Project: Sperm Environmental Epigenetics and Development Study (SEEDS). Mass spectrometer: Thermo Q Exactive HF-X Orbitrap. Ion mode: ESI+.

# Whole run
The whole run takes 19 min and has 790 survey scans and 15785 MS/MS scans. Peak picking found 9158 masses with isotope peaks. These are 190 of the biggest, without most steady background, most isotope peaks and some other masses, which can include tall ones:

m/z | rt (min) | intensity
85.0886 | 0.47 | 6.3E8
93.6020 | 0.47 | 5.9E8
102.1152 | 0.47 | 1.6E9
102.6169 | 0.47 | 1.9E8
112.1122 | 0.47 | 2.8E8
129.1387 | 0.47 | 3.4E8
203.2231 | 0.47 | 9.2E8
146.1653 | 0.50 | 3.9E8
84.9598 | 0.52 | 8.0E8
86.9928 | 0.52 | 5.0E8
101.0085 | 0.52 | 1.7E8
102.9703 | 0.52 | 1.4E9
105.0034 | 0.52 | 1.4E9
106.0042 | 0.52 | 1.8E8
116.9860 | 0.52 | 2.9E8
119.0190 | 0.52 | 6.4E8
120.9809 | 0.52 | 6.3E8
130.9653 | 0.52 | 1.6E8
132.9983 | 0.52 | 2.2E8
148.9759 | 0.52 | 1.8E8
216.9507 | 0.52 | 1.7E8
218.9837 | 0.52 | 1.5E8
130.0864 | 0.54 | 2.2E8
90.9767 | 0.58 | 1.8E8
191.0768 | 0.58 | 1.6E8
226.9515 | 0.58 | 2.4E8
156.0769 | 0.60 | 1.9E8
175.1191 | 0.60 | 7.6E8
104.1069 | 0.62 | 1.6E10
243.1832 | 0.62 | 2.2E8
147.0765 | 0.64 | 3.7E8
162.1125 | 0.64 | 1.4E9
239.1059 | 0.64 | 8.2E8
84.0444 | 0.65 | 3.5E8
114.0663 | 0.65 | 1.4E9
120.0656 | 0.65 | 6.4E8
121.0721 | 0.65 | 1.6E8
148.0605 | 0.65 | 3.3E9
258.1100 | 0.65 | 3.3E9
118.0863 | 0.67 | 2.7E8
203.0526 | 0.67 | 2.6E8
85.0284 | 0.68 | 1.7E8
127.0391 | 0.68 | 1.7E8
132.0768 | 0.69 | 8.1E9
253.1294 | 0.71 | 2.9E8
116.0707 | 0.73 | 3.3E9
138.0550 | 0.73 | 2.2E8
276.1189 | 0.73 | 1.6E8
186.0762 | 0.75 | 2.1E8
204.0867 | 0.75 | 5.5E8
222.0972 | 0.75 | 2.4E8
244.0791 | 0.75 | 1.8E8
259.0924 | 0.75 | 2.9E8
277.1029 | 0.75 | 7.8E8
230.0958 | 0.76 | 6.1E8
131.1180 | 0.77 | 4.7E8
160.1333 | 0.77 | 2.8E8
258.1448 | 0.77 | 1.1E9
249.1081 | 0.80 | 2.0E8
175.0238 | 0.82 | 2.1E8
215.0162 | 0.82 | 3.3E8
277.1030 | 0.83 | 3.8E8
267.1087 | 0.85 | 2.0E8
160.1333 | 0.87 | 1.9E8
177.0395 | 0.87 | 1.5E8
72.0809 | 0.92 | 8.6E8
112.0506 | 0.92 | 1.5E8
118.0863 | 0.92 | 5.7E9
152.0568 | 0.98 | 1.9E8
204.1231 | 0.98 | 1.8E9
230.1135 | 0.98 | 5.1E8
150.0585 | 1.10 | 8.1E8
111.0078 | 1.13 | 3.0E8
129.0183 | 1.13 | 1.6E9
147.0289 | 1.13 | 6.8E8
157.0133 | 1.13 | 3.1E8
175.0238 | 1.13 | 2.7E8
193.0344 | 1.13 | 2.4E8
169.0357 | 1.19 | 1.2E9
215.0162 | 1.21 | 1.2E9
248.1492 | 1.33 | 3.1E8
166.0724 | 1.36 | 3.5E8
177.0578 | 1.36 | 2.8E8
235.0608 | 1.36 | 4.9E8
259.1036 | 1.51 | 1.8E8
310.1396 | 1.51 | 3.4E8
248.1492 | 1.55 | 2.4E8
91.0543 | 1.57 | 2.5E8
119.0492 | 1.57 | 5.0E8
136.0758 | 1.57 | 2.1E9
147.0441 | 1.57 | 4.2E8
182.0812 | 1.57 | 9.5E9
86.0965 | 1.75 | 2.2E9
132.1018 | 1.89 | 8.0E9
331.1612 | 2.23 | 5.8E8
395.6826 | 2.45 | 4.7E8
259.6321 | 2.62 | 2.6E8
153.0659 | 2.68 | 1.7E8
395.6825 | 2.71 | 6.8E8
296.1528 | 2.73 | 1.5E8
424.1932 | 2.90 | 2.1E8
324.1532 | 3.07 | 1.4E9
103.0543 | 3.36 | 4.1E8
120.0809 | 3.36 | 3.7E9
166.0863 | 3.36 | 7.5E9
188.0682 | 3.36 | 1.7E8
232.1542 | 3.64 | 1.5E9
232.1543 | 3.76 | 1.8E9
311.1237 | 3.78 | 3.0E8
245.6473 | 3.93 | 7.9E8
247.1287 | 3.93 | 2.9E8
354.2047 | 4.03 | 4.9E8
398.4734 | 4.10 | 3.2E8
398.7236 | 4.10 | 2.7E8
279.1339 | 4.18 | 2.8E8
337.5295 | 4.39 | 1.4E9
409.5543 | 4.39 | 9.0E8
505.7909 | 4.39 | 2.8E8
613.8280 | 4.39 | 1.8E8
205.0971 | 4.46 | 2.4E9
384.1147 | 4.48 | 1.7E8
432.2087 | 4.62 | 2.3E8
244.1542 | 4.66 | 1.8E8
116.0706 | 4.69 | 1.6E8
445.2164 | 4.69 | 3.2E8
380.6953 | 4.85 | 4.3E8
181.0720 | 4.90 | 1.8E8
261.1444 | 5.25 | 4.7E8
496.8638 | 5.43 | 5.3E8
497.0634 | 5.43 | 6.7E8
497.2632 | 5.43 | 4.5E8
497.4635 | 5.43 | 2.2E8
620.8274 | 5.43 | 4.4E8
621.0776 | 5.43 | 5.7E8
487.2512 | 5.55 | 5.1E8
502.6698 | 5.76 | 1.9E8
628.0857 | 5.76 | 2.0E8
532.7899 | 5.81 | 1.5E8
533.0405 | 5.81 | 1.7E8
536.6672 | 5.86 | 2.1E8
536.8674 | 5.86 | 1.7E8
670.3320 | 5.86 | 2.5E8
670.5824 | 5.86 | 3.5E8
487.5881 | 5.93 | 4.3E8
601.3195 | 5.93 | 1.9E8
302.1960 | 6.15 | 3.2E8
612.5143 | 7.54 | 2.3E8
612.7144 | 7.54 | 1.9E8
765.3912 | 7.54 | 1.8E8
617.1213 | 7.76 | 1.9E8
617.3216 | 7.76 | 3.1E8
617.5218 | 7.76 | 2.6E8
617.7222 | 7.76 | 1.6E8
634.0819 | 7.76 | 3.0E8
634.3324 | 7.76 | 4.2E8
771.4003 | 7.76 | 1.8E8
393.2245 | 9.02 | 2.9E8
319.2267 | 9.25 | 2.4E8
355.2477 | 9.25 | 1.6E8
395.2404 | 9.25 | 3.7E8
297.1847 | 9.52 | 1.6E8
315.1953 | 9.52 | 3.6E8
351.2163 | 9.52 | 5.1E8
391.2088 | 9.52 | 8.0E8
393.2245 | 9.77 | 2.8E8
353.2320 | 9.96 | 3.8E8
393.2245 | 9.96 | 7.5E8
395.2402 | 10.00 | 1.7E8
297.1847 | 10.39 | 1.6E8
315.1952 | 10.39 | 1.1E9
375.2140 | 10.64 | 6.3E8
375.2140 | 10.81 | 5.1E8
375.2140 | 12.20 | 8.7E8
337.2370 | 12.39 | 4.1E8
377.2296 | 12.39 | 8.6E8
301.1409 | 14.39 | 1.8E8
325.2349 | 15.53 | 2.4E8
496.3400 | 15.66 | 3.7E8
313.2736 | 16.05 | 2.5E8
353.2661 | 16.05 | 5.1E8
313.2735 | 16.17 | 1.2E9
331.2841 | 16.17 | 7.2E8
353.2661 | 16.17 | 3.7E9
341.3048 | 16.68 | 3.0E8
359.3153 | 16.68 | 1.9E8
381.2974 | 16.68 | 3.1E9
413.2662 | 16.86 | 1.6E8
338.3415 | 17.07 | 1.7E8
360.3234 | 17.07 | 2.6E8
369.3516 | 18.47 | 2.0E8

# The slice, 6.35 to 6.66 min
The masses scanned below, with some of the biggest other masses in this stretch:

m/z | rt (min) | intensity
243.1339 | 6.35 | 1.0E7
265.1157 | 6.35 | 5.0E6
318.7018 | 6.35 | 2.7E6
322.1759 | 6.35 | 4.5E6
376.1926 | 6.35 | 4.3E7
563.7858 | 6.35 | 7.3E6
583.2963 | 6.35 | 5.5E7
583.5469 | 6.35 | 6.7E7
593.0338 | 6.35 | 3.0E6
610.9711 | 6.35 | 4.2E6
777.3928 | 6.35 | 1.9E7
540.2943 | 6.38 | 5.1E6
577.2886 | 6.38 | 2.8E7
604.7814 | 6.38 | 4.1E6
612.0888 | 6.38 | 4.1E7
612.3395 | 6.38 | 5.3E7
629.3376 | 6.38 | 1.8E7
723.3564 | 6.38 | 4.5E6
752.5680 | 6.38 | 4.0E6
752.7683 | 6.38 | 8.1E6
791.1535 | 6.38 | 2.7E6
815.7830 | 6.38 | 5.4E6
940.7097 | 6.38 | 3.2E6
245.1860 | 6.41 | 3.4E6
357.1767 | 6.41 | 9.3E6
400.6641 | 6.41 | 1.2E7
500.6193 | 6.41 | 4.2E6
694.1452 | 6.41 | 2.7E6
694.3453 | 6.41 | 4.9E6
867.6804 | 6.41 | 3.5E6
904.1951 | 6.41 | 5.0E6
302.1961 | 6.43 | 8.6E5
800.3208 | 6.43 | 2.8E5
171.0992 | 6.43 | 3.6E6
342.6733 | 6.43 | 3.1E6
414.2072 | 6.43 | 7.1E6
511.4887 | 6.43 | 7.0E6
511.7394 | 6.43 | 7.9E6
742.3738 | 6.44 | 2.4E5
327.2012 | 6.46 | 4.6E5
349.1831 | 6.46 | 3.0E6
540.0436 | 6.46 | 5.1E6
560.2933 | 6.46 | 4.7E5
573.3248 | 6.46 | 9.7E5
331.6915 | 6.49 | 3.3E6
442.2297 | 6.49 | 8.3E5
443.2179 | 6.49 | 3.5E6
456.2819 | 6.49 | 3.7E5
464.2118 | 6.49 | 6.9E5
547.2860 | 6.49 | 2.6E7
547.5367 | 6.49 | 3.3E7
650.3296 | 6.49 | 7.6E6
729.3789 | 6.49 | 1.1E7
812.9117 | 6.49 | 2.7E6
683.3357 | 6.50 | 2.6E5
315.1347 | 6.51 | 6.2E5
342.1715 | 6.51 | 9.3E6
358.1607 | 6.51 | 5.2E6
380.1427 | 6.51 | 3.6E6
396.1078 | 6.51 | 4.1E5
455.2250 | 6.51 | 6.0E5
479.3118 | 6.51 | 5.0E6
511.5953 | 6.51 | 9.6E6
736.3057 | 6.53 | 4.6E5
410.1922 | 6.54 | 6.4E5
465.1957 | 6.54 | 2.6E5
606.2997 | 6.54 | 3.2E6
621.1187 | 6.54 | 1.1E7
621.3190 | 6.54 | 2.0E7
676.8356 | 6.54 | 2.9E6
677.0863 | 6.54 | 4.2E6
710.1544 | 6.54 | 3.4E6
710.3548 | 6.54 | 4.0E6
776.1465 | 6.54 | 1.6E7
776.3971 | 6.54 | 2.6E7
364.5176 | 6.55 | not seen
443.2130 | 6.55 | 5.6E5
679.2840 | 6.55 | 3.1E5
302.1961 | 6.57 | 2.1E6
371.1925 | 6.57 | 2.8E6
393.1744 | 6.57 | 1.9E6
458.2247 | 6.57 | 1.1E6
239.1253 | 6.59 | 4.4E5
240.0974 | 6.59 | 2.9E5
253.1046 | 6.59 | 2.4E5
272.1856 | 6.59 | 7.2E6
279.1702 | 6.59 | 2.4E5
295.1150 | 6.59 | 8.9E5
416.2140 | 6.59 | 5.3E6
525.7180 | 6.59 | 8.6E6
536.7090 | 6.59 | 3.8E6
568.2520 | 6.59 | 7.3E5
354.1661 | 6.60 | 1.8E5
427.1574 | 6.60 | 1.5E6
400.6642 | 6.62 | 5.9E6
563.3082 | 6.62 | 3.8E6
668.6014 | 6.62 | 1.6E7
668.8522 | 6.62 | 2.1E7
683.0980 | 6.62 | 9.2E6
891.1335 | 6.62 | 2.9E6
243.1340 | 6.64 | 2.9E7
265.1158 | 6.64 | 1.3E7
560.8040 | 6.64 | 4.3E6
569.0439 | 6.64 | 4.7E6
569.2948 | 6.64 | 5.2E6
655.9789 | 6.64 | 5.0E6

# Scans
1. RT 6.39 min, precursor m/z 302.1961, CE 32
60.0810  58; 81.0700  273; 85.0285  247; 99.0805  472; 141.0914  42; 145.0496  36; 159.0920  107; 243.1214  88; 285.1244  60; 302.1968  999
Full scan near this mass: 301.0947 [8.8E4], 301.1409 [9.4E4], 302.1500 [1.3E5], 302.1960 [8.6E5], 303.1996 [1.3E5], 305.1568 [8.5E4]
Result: Fragments are those of a acylcarnitine. Mass fits CAR 8:1;O, C15H27NO5, as [M+H]+. The places of the oxygens and of any double bond are not determined.
Assigned peaks:
  60.0810: C3H10N+
  81.0700: C6H9+
  85.0285: C4H5O2+
  99.0805: C6H11O+
  141.0914: C8H13O2+
  145.0496: C6H9O4+
  302.1968: precursor

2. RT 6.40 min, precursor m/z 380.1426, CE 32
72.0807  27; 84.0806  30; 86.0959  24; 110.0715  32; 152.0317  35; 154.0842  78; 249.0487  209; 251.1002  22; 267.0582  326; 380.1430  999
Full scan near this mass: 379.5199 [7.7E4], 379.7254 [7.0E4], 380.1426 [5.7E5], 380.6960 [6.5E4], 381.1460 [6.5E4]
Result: Likely formula C15H23N3O7 ([M+Na]+, ion C15H23N3NaO7+). Confidence 0.95.
Assigned peaks:
  72.0807: C4H10N+
  84.0806: C5H10N+
  86.0959: C5H12N+
  110.0715: C5H8N3+
  152.0317: C5H7NNaO3+
  154.0842: C6H13NNaO2+
  249.0487: C9H10N2NaO5+
  251.1002: C10H16N2NaO4+
  267.0582: C9H12N2NaO6+
  380.1430: precursor
Candidates for C15H23N3O7 [M+Na]+, with the chance of each:
  CCC(C)C(NC(=O)C(CC(=O)O)NC(=O)C1CCC(=O)N1)C(=O)O (in silico), p=10%
  CC(C)CC(NC(=O)C(CC(=O)O)NC(=O)C1CCC(=O)N1)C(=O)O (in silico), p=8%
  none of these, p=82%

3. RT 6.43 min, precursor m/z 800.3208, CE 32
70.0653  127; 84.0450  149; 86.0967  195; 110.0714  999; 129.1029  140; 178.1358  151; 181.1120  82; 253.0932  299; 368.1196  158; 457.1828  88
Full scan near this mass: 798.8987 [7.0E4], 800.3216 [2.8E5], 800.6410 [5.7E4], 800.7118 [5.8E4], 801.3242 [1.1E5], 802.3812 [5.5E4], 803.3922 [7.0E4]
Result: Small ions: 129.1029 C6H13N2O+, 110.0714 C5H8N3+, 86.0967 C5H12N+, 84.0450 C4H6NO+, 70.0653 C4H8N+. Often a marker: 110.0714 (histidine immonium), 86.0967 (leucine or isoleucine immonium); isomers are possible.

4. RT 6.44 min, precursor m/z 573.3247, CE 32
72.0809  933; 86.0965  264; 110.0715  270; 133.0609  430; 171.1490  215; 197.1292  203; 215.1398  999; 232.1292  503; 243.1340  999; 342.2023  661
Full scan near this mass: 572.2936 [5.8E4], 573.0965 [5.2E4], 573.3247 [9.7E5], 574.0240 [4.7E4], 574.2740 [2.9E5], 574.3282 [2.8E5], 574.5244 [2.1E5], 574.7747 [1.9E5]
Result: Likely formula C25H44N6O9 ([M+H]+, ion C25H45N6O9+). Confidence 1.00. Class: Carboxylic acids and derivatives.
Assigned peaks:
  72.0809: C4H10N+
  86.0965: C5H12N+
  110.0715: C5H8N3+
  133.0609: C4H9N2O3+
  171.1490: C9H19N2O+
  197.1292: C10H17N2O2+
  215.1398: C10H19N2O3+
  232.1292: C9H18N3O4+
  243.1340: C11H19N2O4+
  342.2023: C16H28N3O5+
Candidates for C25H44N6O9 [M+H]+, with the chance of each:
  CC(C)CC(NC(=O)C(N)CCC(=O)O)C(=O)NC(C(=O)NC(C(=O)NC(CC(N)=O)C(=O)O)C(C)C)C(C)C (in silico), p=15%
  none of these, p=85%

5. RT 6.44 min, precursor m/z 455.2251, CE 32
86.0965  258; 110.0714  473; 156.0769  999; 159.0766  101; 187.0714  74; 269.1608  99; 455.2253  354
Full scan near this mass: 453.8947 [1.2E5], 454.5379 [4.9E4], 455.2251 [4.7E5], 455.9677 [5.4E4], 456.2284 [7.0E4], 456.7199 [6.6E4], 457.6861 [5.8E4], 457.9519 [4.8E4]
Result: Likely formula C19H30N6O7 ([M+H]+, ion C19H31N6O7+). Confidence 0.99. Class: Polypeptides.
Assigned peaks:
  86.0965: C5H12N+
  110.0714: C5H8N3+
  156.0769: C6H10N3O2+
  159.0766: C6H11N2O3+
  187.0714: C7H11N2O4+
  269.1608: C12H21N4O3+
  455.2253: precursor
Candidates for C19H30N6O7 [M+H]+, with the chance of each:
  CCC(C)C(NC(=O)CNC(=O)C(N)CCC(=O)O)C(=O)NC(Cc1cnc[nH]1)C(=O)O (in silico), p=12%
  CC(C)CC(NC(=O)CNC(=O)C(N)CCC(=O)O)C(=O)NC(Cc1cnc[nH]1)C(=O)O (in silico), p=4%
  none of these, p=84%

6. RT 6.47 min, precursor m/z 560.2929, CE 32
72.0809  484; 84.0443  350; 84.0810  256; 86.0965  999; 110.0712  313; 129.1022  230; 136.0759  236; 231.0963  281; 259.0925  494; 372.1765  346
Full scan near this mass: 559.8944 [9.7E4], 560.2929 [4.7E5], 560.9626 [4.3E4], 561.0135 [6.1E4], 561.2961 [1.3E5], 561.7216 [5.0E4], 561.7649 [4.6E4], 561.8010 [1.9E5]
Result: Likely formula C24H41N5O10 ([M+H]+, ion C24H42N5O10+). Confidence 0.93.
Assigned peaks:
  72.0809: C4H10N+
  84.0443: C4H6NO+
  84.0810: C5H10N+
  86.0965: C5H12N+
  110.0712: C5H8N3+
  129.1022: C6H13N2O+
  136.0759: C8H10NO+
  231.0963: C7H13N5O4+•
  259.0925: C10H15N2O6+
  372.1765: C16H26N3O7+

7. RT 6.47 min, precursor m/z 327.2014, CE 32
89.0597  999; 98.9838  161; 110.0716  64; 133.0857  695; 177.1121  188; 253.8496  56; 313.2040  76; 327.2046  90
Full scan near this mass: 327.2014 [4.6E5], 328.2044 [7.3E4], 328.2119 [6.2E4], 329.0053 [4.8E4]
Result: [M+H]+ of C14H30O8: heptaethylene glycol, OCCOCCOCCOCCOCCOCCOCCO. Confidence 0.96. Class: Organooxygen compounds.
Assigned peaks:
  89.0597: C4H9O2+ (*CCOCCO)
  133.0857: C6H13O3+ (*CCOCCOCCO)
  177.1121: C8H17O4+ (*CCOCCOCCOCCO)
  327.2046: precursor
Candidates for C14H30O8 [M+H]+, with the chance of each:
  heptaethylene glycol, OCCOCCOCCOCCOCCOCCOCCO, p=96%
  none of these, p=4%

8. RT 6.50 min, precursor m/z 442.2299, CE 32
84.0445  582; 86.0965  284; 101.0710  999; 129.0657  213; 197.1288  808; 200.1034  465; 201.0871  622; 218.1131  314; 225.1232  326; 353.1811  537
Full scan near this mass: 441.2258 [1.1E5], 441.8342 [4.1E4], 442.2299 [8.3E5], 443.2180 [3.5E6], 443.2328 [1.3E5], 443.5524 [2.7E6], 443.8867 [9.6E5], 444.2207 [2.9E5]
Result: Likely formula C19H31N5O7 ([M+H]+, ion C19H32N5O7+). Confidence 0.77.
Assigned peaks:
  84.0445: C4H6NO+
  86.0965: C5H12N+
  101.0710: C4H9N2O+
  129.0657: C5H9N2O2+
  197.1288: C10H17N2O2+
  200.1034: C8H14N3O3+
  201.0871: C8H13N2O4+
  218.1131: C8H16N3O4+
  225.1232: C11H17N2O3+
  353.1811: C16H25N4O5+ (C3H7NO2 lost)
Candidates for C19H31N5O7 [M+H]+, with the chance of each:
  CC(C)CC(NC(=O)C1CCC(=O)N1)C(=O)NC(CCC(N)=O)C(=O)NC(C)C(=O)O (in silico), p=9%
  COC(=O)CNC(=O)C(CCC(N)=O)NC(=O)C(CC(C)C)NC(=O)C1CCC(=O)N1 (in silico), p=5%
  none of these, p=86%

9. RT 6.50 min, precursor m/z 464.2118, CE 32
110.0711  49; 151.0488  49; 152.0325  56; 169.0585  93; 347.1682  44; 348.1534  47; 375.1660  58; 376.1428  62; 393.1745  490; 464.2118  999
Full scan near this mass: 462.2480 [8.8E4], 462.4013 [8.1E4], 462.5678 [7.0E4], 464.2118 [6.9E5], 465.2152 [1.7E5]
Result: Comes out with scan 8, and the two masses fit one molecule, C19H31N5O7, as [M+H]+ there and [M+Na]+ here. The ion is then C19H31N5NaO7+.
Assigned peaks:
  110.0711: C5H8N3+
  152.0325: C5H7NNaO3+
  169.0585: C5H10N2NaO3+
  347.1682: C15H24N4NaO4+
  348.1534: C15H23N3NaO5+
  375.1660: C18H23N4O5+
  393.1745: C16H26N4NaO6+ (C3H5NO lost)
  464.2118: precursor

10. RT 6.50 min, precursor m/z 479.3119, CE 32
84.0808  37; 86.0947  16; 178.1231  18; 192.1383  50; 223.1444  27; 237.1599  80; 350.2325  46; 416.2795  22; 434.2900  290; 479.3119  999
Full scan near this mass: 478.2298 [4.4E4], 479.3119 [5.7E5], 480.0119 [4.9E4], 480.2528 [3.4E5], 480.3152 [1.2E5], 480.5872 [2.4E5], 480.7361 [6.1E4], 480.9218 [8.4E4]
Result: Composition C26H43N2O6+; not identified further. Confidence 0.97.
Assigned peaks:
  84.0808: C5H10N+
  178.1231: C11H16NO+
  192.1383: C12H18NO+
  223.1444: C12H19N2O2+
  237.1599: C13H21N2O2+
  350.2325: C20H32NO4+
  416.2795: C25H38NO4+ (CH5NO2 lost)
  434.2900: C25H40NO5+ (CH3NO lost)
  479.3119: precursor

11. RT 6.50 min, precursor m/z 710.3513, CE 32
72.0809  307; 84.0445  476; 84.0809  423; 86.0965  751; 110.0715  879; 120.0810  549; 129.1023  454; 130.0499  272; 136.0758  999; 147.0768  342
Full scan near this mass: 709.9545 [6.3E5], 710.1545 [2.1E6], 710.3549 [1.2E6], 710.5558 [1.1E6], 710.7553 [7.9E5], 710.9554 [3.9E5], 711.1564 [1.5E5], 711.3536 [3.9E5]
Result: Small ions: 147.0768 C5H11N2O3+, 136.0758 C8H10NO+, 130.0499 C5H8NO3+, 129.1023 C6H13N2O+, 120.0810 C8H10N+, 110.0715 C5H8N3+, 86.0965 C5H12N+, 84.0809 C5H10N+, 84.0445 C4H6NO+, 72.0809 C4H10N+. Often a marker: 136.0758 (tyrosine immonium), 120.0810 (phenylalanine immonium), 110.0715 (histidine immonium); isomers are possible. Ranked ion formulas (unconfirmed): C35H48N7O9+ 0.10. The spectrum may be mixed.

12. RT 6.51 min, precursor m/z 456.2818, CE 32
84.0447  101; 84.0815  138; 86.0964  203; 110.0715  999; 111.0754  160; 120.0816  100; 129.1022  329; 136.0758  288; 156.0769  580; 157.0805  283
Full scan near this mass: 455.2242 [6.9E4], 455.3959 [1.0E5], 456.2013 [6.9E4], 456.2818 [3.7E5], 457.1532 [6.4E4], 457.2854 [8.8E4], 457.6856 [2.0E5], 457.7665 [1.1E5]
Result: Ion formula probably C21H38N5O6+. This spectrum alone may not be enough to confirm it. Confidence 0.76.
Assigned peaks:
  84.0447: C4H6NO+
  84.0815: C5H10N+
  86.0964: C5H12N+
  110.0715: C5H8N3+
  120.0816: C8H10N+
  129.1022: C6H13N2O+
  136.0758: C8H10NO+
  156.0769: C6H10N3O2+

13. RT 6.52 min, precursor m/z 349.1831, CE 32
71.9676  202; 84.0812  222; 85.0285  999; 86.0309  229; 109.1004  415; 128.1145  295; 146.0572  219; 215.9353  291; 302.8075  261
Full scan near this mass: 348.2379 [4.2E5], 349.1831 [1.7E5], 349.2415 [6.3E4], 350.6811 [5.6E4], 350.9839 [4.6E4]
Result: Comes out with scan 7, and together they fit one molecule, C14H30O8, as [M+H]+ there and [M+Na]+ here. Without that clue: Small ions: 85.0285 C4H5O2+, 84.0812 C5H10N+. Often a marker: 84.0812 (lysine or pipecolate immonium); isomers are possible.

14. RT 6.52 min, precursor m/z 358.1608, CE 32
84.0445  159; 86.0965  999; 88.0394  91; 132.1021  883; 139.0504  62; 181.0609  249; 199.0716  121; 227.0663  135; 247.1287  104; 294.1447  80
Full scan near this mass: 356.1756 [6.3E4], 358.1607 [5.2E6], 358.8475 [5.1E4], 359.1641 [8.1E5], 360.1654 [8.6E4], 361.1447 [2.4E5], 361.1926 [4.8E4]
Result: Comes out with scan 2, and the two masses fit one molecule, C15H23N3O7, as [M+Na]+ there and [M+H]+ here. So this ion is probably C15H24N3O7+.
Assigned peaks:
  84.0445: C4H6NO+
  86.0965: C5H12N+
  88.0394: C3H6NO2+
  132.1021: C6H14NO2+
  139.0504: C6H7N2O2+
  181.0609: C8H9N2O3+
  199.0716: C8H11N2O4+
  227.0663: C9H11N2O5+
  247.1287: C10H19N2O5+
  294.1447: C14H20N3O4+ (CH2O2 + H2O lost)
Candidates for C15H23N3O7 [M+H]+, with the chance of each:
  CCC(C)C(NC(=O)C(CC(=O)O)NC(=O)C1CCC(=O)N1)C(=O)O (in silico), p=14%
  none of these, p=86%

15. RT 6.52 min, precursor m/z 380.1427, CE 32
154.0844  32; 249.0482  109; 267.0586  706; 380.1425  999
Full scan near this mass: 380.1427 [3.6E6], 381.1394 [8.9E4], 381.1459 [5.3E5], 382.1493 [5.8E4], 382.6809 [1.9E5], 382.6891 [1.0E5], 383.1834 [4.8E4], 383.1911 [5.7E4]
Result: Likely formula C15H23N3O7 ([M+Na]+, ion C15H23N3NaO7+). Confidence 0.98.
Assigned peaks:
  154.0844: C6H13NNaO2+
  249.0482: C9H10N2NaO5+
  267.0586: C9H12N2NaO6+
  380.1425: precursor
Candidates for C15H23N3O7 [M+Na]+, with the chance of each:
  CCC(C)C(NC(=O)C(CC(=O)O)NC(=O)C1CCC(=O)N1)C(=O)O (in silico), p=10%
  CC(C)CC(NC(=O)C(CC(=O)O)NC(=O)C1CCC(=O)N1)C(=O)O (in silico), p=8%
  none of these, p=82%

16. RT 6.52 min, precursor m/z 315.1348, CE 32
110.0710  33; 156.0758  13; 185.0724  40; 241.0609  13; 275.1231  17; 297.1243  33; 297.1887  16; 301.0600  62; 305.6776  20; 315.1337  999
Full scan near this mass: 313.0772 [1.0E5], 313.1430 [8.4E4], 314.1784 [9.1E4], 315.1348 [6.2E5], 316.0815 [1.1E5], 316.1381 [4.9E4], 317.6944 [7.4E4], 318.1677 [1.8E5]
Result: Neutral losses: H2O to 297.1243. Small ions: 110.0710 C5H8N3+. Often a marker: 110.0710 (histidine immonium); isomers are possible.

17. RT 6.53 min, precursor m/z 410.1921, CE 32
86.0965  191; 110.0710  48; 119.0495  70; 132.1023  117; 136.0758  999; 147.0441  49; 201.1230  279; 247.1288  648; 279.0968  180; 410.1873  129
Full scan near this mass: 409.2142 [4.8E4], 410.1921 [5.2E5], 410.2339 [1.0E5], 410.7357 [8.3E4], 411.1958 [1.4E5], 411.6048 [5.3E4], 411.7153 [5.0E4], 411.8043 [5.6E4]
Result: [M+H]+ of C19H27N3O7; a weak lead is Tyr-Ile-Asp, CCC(C)C(NC(=O)C(N)Cc1ccc(O)cc1)C(=O)NC(CC(=O)O)C(=O)O or something close to it. Confidence 0.52.
Assigned peaks:
  86.0965: C5H12N+
  110.0710: C5H8N3+
  119.0495: C8H7O+
  132.1023: C6H14NO2+
  136.0758: C8H10NO+
  147.0441: C9H7O2+
  201.1230: C9H17N2O3+
  247.1288: C10H19N2O5+
  279.0968: C13H15N2O5+

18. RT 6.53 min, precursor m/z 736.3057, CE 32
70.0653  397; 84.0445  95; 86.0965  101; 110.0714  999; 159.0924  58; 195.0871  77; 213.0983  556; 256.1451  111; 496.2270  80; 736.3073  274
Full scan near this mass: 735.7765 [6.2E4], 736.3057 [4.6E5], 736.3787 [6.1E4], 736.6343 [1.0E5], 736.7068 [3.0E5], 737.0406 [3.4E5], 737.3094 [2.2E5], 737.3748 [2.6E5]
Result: Small ions: 159.0924 C10H11N2+, 110.0714 C5H8N3+, 86.0965 C5H12N+, 84.0445 C4H6NO+, 70.0653 C4H8N+. Often a marker: 110.0714 (histidine immonium), 70.0653 (proline immonium); isomers are possible. The spectrum may be mixed.

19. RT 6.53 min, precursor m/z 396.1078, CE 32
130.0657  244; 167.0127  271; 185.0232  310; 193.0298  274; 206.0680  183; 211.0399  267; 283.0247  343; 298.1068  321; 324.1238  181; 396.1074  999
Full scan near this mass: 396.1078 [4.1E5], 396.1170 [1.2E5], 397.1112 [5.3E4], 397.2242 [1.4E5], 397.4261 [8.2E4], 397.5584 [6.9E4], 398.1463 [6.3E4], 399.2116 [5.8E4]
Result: Small ions: 130.0657 C9H8N+. Often a marker: 130.0657 (indole methylene); isomers are possible.

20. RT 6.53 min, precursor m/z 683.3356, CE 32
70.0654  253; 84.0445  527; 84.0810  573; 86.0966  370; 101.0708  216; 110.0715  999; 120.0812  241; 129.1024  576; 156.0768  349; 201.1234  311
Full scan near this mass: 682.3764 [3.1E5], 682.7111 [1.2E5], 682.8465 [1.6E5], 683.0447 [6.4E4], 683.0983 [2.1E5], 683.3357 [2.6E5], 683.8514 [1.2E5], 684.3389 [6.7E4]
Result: Likely formula C29H46N8O11 ([M+H]+, ion C29H47N8O11+). This scan alone may not settle the call. Confidence 0.83. The spectrum may be mixed.
Assigned peaks:
  70.0654: C4H8N+
  84.0445: C4H6NO+
  84.0810: C5H10N+
  86.0966: C5H12N+
  101.0708: C4H9N2O+
  110.0715: C5H8N3+
  120.0812: C8H10N+
  129.1024: C6H13N2O+
  156.0768: C6H10N3O2+
  201.1234: C9H17N2O3+

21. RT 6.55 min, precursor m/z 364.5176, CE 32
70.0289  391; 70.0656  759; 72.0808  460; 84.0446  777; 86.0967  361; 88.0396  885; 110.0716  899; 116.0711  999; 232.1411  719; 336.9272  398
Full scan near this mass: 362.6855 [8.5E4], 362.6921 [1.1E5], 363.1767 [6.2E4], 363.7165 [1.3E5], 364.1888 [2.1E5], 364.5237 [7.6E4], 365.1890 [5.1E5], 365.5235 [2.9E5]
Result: Small ions: 116.0711 C5H10NO2+, 110.0716 C5H8N3+, 88.0396 C3H6NO2+, 86.0967 C5H12N+, 84.0446 C4H6NO+, 72.0808 C4H10N+, 70.0656 C4H8N+, 70.0289 C3H4NO+. Often a marker: 110.0716 (histidine immonium), 86.0967 (leucine or isoleucine immonium), 84.0446 (glutamate or glutamine fragment); isomers are possible.

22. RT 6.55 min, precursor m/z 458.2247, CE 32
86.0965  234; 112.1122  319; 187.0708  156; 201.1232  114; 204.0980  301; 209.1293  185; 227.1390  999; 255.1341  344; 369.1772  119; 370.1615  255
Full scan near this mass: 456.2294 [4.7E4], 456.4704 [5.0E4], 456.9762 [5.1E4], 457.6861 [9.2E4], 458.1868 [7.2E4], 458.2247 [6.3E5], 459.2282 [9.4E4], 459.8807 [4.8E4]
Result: Likely formula C19H31N5O8 ([M+H]+, ion C19H32N5O8+). Confidence 0.81.
Assigned peaks:
  86.0965: C5H12N+
  112.1122: C7H14N+
  187.0708: C7H11N2O4+
  201.1232: C9H17N2O3+
  204.0980: C7H14N3O4+
  209.1293: C11H17N2O2+
  227.1390: C11H19N2O3+
  255.1341: C12H19N2O4+
  369.1772: C16H25N4O6+ (C3H7NO2 lost)
  370.1615: C16H24N3O7+ (C3H8N2O lost)

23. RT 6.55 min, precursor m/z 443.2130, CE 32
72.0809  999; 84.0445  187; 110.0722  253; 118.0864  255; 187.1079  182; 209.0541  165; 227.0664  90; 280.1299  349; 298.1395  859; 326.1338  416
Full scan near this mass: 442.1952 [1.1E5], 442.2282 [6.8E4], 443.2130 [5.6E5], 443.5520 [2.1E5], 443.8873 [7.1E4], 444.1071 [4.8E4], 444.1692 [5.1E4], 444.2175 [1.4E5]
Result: Likely formula C19H30N4O8 ([M+H]+, ion C19H31N4O8+). Confidence 0.88.
Assigned peaks:
  72.0809: C4H10N+
  84.0445: C4H6NO+
  110.0722: C5H8N3+
  118.0864: C5H12NO2+
  187.1079: C8H15N2O3+
  227.0664: C9H11N2O5+
  280.1299: C13H18N3O4+
  298.1395: C13H20N3O5+
  326.1338: C14H20N3O6+
Candidates for C19H30N4O8 [M+H]+, with the chance of each:
  CC(C)C(NC(=O)C(NC(=O)C(CC(=O)O)NC(=O)C1CCC(=O)N1)C(C)C)C(=O)O (in silico), p=12%
  none of these, p=88%

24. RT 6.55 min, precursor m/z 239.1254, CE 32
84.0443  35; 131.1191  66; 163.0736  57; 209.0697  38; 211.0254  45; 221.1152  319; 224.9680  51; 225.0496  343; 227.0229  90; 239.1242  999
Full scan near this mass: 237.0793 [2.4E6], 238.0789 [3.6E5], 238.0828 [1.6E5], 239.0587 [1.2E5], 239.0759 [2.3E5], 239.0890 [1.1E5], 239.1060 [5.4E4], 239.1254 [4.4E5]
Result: Reads as siloxane background ion. This scan alone may not settle the call. Confidence 0.93. The spectrum may be mixed.

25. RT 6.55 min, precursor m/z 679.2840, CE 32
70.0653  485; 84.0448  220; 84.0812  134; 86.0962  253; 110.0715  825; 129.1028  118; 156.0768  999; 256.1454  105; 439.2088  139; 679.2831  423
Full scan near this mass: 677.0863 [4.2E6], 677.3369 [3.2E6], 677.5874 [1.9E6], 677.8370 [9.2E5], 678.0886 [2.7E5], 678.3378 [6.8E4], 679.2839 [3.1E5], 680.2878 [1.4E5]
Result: Small ions: 156.0768 C6H10N3O2+, 129.1028 C6H13N2O+, 110.0715 C5H8N3+, 86.0962 C5H12N+, 84.0812 C5H10N+, 84.0448 C4H6NO+, 70.0653 C4H8N+. Often a marker: 110.0715 (histidine immonium), 86.0962 (leucine or isoleucine immonium), 84.0448 (glutamate or glutamine fragment); isomers are possible.

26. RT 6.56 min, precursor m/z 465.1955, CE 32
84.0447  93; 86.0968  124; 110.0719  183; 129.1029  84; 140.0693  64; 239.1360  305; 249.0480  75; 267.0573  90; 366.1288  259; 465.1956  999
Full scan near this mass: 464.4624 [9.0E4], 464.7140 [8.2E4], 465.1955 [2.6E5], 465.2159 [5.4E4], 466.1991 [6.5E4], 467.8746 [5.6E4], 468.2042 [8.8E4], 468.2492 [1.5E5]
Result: Likely formula C19H30N4O8 ([M+Na]+, ion C19H30N4NaO8+). This ion alone may not settle the call. Confidence 0.85. The spectrum may be mixed.
Assigned peaks:
  84.0447: C4H6NO+
  86.0968: C5H12N+
  110.0719: C5H8N3+
  129.1029: C6H13N2O+
  249.0480: C9H10N2NaO5+
  267.0573: C6H11N4O8+
  465.1956: precursor

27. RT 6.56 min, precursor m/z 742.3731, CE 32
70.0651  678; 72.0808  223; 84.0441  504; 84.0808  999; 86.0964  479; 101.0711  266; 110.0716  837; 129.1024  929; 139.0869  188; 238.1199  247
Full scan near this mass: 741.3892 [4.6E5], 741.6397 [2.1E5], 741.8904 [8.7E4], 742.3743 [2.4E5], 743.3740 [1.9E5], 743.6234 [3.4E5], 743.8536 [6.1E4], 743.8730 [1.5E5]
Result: Ranked ion formulas (unconfirmed): C40H49FN7O6+ 0.94. Top candidate: [M+H]+ of C40H48FN7O6. If C40H49FN7O6+: assigned product ions: 238.1199 C8H17FN3O4+, 129.1024 C6H13N2O+, 101.0711 C4H9N2O+, 86.0964 C5H12N+, 84.0808 C5H10N+, 84.0441 C4H6NO+, 72.0808 C4H10N+, 70.0651 C4H8N+. The spectrum may be mixed.

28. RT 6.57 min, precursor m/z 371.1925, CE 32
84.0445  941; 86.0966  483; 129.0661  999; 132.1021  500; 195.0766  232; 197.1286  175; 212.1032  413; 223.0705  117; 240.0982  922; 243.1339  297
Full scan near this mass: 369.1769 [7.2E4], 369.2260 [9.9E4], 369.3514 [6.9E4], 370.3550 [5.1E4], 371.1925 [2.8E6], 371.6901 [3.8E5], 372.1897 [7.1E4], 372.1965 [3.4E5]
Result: Likely formula C16H26N4O6 ([M+H]+, ion C16H27N4O6+). Confidence 0.82.
Assigned peaks:
  84.0445: C4H6NO+
  86.0966: C5H12N+
  129.0661: C5H9N2O2+
  132.1021: C6H14NO2+
  195.0766: C9H11N2O3+
  197.1286: C10H17N2O2+
  212.1032: C9H14N3O3+
  240.0982: C10H14N3O4+
  243.1339: C11H19N2O4+
Candidates for C16H26N4O6 [M+H]+, with the chance of each:
  CC(C)CC(NC(=O)C(CCC(N)=O)NC(=O)C1CCC(=O)N1)C(=O)O (in silico), p=9%
  CCC(C)C(NC(=O)C(CCC(N)=O)NC(=O)C1CCC(=O)N1)C(=O)O (in silico), p=3%
  none of these, p=88%

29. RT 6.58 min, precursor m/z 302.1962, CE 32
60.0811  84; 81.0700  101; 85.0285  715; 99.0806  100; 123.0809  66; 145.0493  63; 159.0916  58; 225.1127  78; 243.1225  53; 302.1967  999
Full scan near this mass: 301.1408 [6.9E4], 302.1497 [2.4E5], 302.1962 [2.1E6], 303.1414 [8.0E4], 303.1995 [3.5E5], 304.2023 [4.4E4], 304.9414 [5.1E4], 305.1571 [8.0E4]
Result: Lipid: CAR 8:1;O (C15H27NO5, [M+H]+). Only the carbons, unsaturation and extra oxygens of the chain are known.
Assigned peaks:
  60.0811: C3H10N+
  81.0700: C6H9+
  85.0285: C4H5O2+
  99.0806: C6H11O+
  123.0809: C8H11O+
  145.0493: C6H9O4+
  225.1127: C12H17O4+
  243.1225: C12H19O5+ (C3H9N lost)
  302.1967: precursor

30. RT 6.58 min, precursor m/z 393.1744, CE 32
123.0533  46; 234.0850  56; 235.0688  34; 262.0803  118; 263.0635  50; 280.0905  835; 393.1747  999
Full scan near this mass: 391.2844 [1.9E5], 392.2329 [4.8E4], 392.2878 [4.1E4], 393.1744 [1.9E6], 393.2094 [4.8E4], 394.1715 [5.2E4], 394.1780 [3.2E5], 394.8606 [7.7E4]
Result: Elutes with scan 28, and the two masses fit one molecule, C16H26N4O6, as [M+H]+ there and [M+Na]+ here. That would make the ion C16H26N4NaO6+.
Assigned peaks:
  123.0533: C4H8N2NaO+
  234.0850: C9H13N3NaO3+
  235.0688: C9H12N2NaO4+
  262.0803: C10H13N3NaO4+
  263.0635: C10H12N2NaO5+
  280.0905: C10H15N3NaO5+
  393.1747: precursor
Candidates for C16H26N4O6 [M+Na]+, with the chance of each:
  CCC(C)C(NC(=O)C(CCC(N)=O)NC(=O)C1CCC(=O)N1)C(=O)O (in silico), p=7%
  CC(C)CC(NC(=O)C(CCC(N)=O)NC(=O)C1CCC(=O)N1)C(=O)O (in silico), p=3%
  none of these, p=90%

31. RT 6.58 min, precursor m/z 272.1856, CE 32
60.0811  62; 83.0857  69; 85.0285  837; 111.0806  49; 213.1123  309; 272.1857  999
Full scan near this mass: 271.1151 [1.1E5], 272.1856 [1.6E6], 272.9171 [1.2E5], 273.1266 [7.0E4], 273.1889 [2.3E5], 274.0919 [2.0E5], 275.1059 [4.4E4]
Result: Level 3: CAR 7:1 | C14H25NO4 | [M+H]+. Double-bond position and branching are not determined.
Assigned peaks:
  60.0811: C3H10N+
  83.0857: C6H11+
  85.0285: C4H5O2+
  111.0806: C7H11O+
  213.1123: C11H17O4+ (C3H9N lost)
  272.1857: precursor

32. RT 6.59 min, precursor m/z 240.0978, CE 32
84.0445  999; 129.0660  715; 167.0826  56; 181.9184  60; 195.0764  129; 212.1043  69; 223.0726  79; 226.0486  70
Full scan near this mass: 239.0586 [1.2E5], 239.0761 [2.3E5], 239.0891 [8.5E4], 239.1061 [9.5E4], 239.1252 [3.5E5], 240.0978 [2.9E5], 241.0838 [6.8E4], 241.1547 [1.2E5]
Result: Composition C10H14N3O4+; not identified further. Confidence 0.99.
Assigned peaks:
  84.0445: C4H6NO+
  129.0660: C5H9N2O2+
  167.0826: C8H11N2O2+ (C2H3NO2 lost)
  195.0764: C9H11N2O3+ (CH3NO lost)

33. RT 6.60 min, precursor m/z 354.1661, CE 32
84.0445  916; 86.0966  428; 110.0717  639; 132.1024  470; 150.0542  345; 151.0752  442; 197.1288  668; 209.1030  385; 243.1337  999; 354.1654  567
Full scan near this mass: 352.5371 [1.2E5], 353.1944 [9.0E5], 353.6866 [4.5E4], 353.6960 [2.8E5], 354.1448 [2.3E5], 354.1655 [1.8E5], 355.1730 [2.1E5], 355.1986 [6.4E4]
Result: Composition C16H24N3O6+; not identified further. Confidence 0.91.
Assigned peaks:
  84.0445: C4H6NO+
  86.0966: C5H12N+
  110.0717: C5H8N3+
  132.1024: C6H14NO2+
  150.0542: C8H8NO2+
  151.0752: C9H11O2+
  197.1288: C10H17N2O2+
  209.1030: C8H17O6+
  243.1337: C11H19N2O4+
  354.1654: precursor

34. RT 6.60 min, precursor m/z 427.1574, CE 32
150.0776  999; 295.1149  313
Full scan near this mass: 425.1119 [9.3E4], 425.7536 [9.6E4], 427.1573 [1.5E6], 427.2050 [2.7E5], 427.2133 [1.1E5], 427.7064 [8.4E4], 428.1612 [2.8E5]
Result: Tentatively CC(O)C(NC(=O)N(C)c1ncnc2c1ncn2C1OC(CO)C(O)C1O)C(=O)O (C16H22N6O8, [M+H]+). Confidence 0.68.
Assigned peaks:
  150.0776: C6H8N5+
  295.1149: C11H15N6O4+
Candidates for C16H22N6O8 [M+H]+, with the chance of each:
  CC(O)C(NC(=O)N(C)c1ncnc2c1ncn2C1OC(CO)C(O)C1O)C(=O)O, p=68%
  CN(C(=O)NC1OCC(O)C1O)c1ncnc2c1ncn2C1OC(CO)C(O)C1O, p=4%
  CC(O)C(NC(=O)N(C)c1ncnc2c1ncn2C1(CO)OCC(O)C1O)C(=O)O, p=3%
  none of these, p=25%

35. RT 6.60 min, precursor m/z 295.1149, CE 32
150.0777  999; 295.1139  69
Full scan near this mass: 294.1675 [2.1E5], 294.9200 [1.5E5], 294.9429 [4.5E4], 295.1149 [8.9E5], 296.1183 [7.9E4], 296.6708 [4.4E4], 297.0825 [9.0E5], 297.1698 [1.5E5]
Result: Small ions: 150.0777 C6H8N5+. Ranked ion formulas (unconfirmed): C11H15N6O4+ 0.80. Top candidate: [M+H]+ of C11H14N6O4.

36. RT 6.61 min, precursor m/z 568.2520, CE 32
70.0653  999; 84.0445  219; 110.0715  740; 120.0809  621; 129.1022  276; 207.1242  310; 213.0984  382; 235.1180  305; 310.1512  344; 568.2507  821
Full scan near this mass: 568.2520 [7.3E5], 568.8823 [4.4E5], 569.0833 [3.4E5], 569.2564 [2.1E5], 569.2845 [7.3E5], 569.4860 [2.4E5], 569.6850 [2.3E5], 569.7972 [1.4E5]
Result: Likely formula C27H33N7O7 ([M+H]+, ion C27H34N7O7+). Confidence 0.96.
Assigned peaks:
  70.0653: C4H8N+
  84.0445: C4H6NO+
  110.0715: C5H8N3+
  120.0809: C8H10N+
  129.1022: C6H13N2O+
  207.1242: C10H15N4O+
  213.0984: C8H13N4O3+
  235.1180: C10H19O6+
  310.1512: C13H20N5O4+
  568.2507: precursor
Candidates for C27H33N7O7 [M+H]+, with the chance of each:
  O=C(O)CNC(=O)C(Cc1cnc[nH]1)NC(=O)C1CCCN1C(=O)C(Cc1ccccc1)NC(=O)C1CCC(=O)N1 (in silico), p=22%
  none of these, p=78%

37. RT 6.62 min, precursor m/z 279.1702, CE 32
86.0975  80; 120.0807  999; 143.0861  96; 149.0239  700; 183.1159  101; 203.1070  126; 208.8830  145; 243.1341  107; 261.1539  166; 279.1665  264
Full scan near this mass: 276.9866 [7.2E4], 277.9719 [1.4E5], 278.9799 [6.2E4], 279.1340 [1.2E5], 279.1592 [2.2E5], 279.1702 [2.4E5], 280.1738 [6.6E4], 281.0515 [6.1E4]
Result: [M+H]+ of C15H22N2O3; a weak lead is H-Phe-Leu-OH, CC(C)CC(NC(=O)C(N)Cc1ccccc1)C(=O)O or something close to it. Confidence 0.51. The spectrum may be mixed.
Assigned peaks:
  120.0807: C8H10N+
  143.0861: C11H11+
  149.0239: C8H5O3+
  203.1070: C13H15O2+ (C2H8N2O lost)

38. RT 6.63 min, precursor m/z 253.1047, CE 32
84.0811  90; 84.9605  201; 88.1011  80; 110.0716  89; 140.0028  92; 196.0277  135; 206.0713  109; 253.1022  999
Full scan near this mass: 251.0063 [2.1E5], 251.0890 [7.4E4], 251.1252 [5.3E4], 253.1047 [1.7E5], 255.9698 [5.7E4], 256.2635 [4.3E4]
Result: Reads as inorganic or metal-containing ion. This scan alone may not settle the call. Confidence 0.78.

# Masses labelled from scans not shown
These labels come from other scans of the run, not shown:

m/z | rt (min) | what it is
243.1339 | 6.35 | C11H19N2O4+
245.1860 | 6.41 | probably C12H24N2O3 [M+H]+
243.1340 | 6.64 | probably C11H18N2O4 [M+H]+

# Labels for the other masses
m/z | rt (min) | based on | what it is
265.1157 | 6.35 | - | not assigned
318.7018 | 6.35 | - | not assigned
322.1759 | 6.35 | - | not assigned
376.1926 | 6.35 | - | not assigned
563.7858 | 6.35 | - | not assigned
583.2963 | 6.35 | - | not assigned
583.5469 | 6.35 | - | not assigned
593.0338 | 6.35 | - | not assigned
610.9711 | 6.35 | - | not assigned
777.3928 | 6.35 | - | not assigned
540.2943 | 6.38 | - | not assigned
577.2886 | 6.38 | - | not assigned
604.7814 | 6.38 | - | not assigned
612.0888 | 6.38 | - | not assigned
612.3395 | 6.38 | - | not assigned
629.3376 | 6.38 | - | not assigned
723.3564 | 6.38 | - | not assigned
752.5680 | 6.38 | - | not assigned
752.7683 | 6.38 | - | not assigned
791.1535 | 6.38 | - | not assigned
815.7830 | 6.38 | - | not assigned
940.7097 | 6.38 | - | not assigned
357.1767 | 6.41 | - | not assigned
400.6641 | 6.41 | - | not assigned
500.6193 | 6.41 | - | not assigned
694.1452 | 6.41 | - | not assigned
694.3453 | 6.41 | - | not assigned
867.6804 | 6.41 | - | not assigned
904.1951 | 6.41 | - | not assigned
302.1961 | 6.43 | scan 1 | CAR 8:1;O, C15H27NO5 [M+H]+
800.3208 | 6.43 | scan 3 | not assigned
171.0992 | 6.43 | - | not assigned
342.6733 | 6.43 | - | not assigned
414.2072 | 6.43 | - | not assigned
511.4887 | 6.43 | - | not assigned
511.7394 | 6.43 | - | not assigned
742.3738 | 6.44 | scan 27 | not assigned
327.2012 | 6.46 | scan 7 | heptaethylene glycol, C14H30O8 [M+H]+, usually a lab contaminant
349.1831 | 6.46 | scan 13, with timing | probably [M+Na]+ of the molecule that gives 327.2012 (heptaethylene glycol), usually a lab contaminant
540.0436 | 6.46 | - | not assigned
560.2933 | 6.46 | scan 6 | probably C24H41N5O10 [M+H]+
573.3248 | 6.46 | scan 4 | probably C25H44N6O9 [M+H]+
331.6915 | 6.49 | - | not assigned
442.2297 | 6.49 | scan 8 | probably C19H31N5O7 [M+H]+
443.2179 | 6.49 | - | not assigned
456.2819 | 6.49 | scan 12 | tentatively C21H38N5O6+
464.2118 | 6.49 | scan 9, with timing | probably [M+Na]+ of the molecule that gives 442.2297 (C19H31N5O7)
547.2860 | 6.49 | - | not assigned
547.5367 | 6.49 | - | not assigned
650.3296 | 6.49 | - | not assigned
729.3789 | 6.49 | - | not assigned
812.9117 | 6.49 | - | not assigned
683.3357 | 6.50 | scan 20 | probably C29H46N8O11 [M+H]+ (the spectrum may be mixed)
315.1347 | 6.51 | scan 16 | not assigned
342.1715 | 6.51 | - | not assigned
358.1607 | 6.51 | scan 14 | probably C15H23N3O7 [M+H]+
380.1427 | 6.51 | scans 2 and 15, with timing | probably [M+Na]+ of the molecule that gives 358.1607 (C15H23N3O7)
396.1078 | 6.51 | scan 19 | not assigned
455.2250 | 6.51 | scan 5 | probably C19H30N6O7 [M+H]+
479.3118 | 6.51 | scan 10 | C26H43N2O6+
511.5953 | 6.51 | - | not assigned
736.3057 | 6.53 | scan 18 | not assigned
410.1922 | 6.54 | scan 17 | tentatively Tyr-Ile-Asp or an isomer, C19H27N3O7 [M+H]+
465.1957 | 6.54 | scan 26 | probably C19H30N4O8 [M+Na]+ (the spectrum may be mixed)
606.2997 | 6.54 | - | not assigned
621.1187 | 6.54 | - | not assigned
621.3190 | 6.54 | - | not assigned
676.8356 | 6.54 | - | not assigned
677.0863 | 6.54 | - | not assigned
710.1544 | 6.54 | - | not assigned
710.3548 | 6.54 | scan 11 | not assigned
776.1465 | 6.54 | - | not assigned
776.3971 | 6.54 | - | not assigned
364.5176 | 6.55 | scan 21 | not assigned
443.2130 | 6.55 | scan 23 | probably C19H30N4O8 [M+H]+
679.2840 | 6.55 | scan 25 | not assigned
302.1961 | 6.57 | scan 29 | CAR 8:1;O, C15H27NO5 [M+H]+
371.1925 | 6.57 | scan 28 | probably C16H26N4O6 [M+H]+
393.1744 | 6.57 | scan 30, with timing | probably [M+Na]+ of the molecule that gives 371.1925 (C16H26N4O6)
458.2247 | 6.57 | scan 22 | probably C19H31N5O8 [M+H]+
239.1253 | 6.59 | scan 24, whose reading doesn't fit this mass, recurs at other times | not assigned (perhaps background, or a peak's tail)
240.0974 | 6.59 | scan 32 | C10H14N3O4+
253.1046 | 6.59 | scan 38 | probably an inorganic or metal-containing ion
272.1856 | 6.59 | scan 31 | CAR 7:1, C14H25NO4 [M+H]+
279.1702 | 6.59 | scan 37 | tentatively H-Phe-Leu-OH or an isomer, C15H22N2O3 [M+H]+ (the spectrum may be mixed)
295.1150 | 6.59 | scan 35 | not assigned
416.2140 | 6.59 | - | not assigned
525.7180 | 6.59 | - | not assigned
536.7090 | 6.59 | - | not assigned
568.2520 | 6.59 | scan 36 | probably C27H33N7O7 [M+H]+
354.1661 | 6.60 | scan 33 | C16H24N3O6+
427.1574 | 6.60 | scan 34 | tentatively CC(O)C(NC(=O)N(C)c1ncnc2c1ncn2C1OC(CO)C(O)C1O)C(=O)O, C16H22N6O8 [M+H]+
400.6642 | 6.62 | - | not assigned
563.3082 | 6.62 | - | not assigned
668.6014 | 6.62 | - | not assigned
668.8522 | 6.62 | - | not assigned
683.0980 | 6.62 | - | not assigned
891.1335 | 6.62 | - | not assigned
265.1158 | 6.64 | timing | probably [M+Na]+ of the molecule that gives 243.1340 (C11H18N2O4)
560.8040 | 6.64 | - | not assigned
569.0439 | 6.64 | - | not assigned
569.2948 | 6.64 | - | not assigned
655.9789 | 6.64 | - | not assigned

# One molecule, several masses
- At 6.46 min, 2 masses probably come from one molecule, heptaethylene glycol (C14H30O8), usually a lab contaminant: 327.2012 [M+H]+ and 349.1831 [M+Na]+.
- At 6.49 min, 2 masses probably come from one molecule, C19H31N5O7: 442.2297 [M+H]+ and 464.2118 [M+Na]+.
- At 6.51 min, 2 masses probably come from one molecule, C15H23N3O7: 358.1607 [M+H]+ and 380.1427 [M+Na]+.
- At 6.57 min, 2 masses probably come from one molecule, C16H26N4O6: 371.1925 [M+H]+ and 393.1744 [M+Na]+.
- At 6.64 min, 2 masses probably come from one molecule, C11H18N2O4: 243.1340 [M+H]+ and 265.1158 [M+Na]+.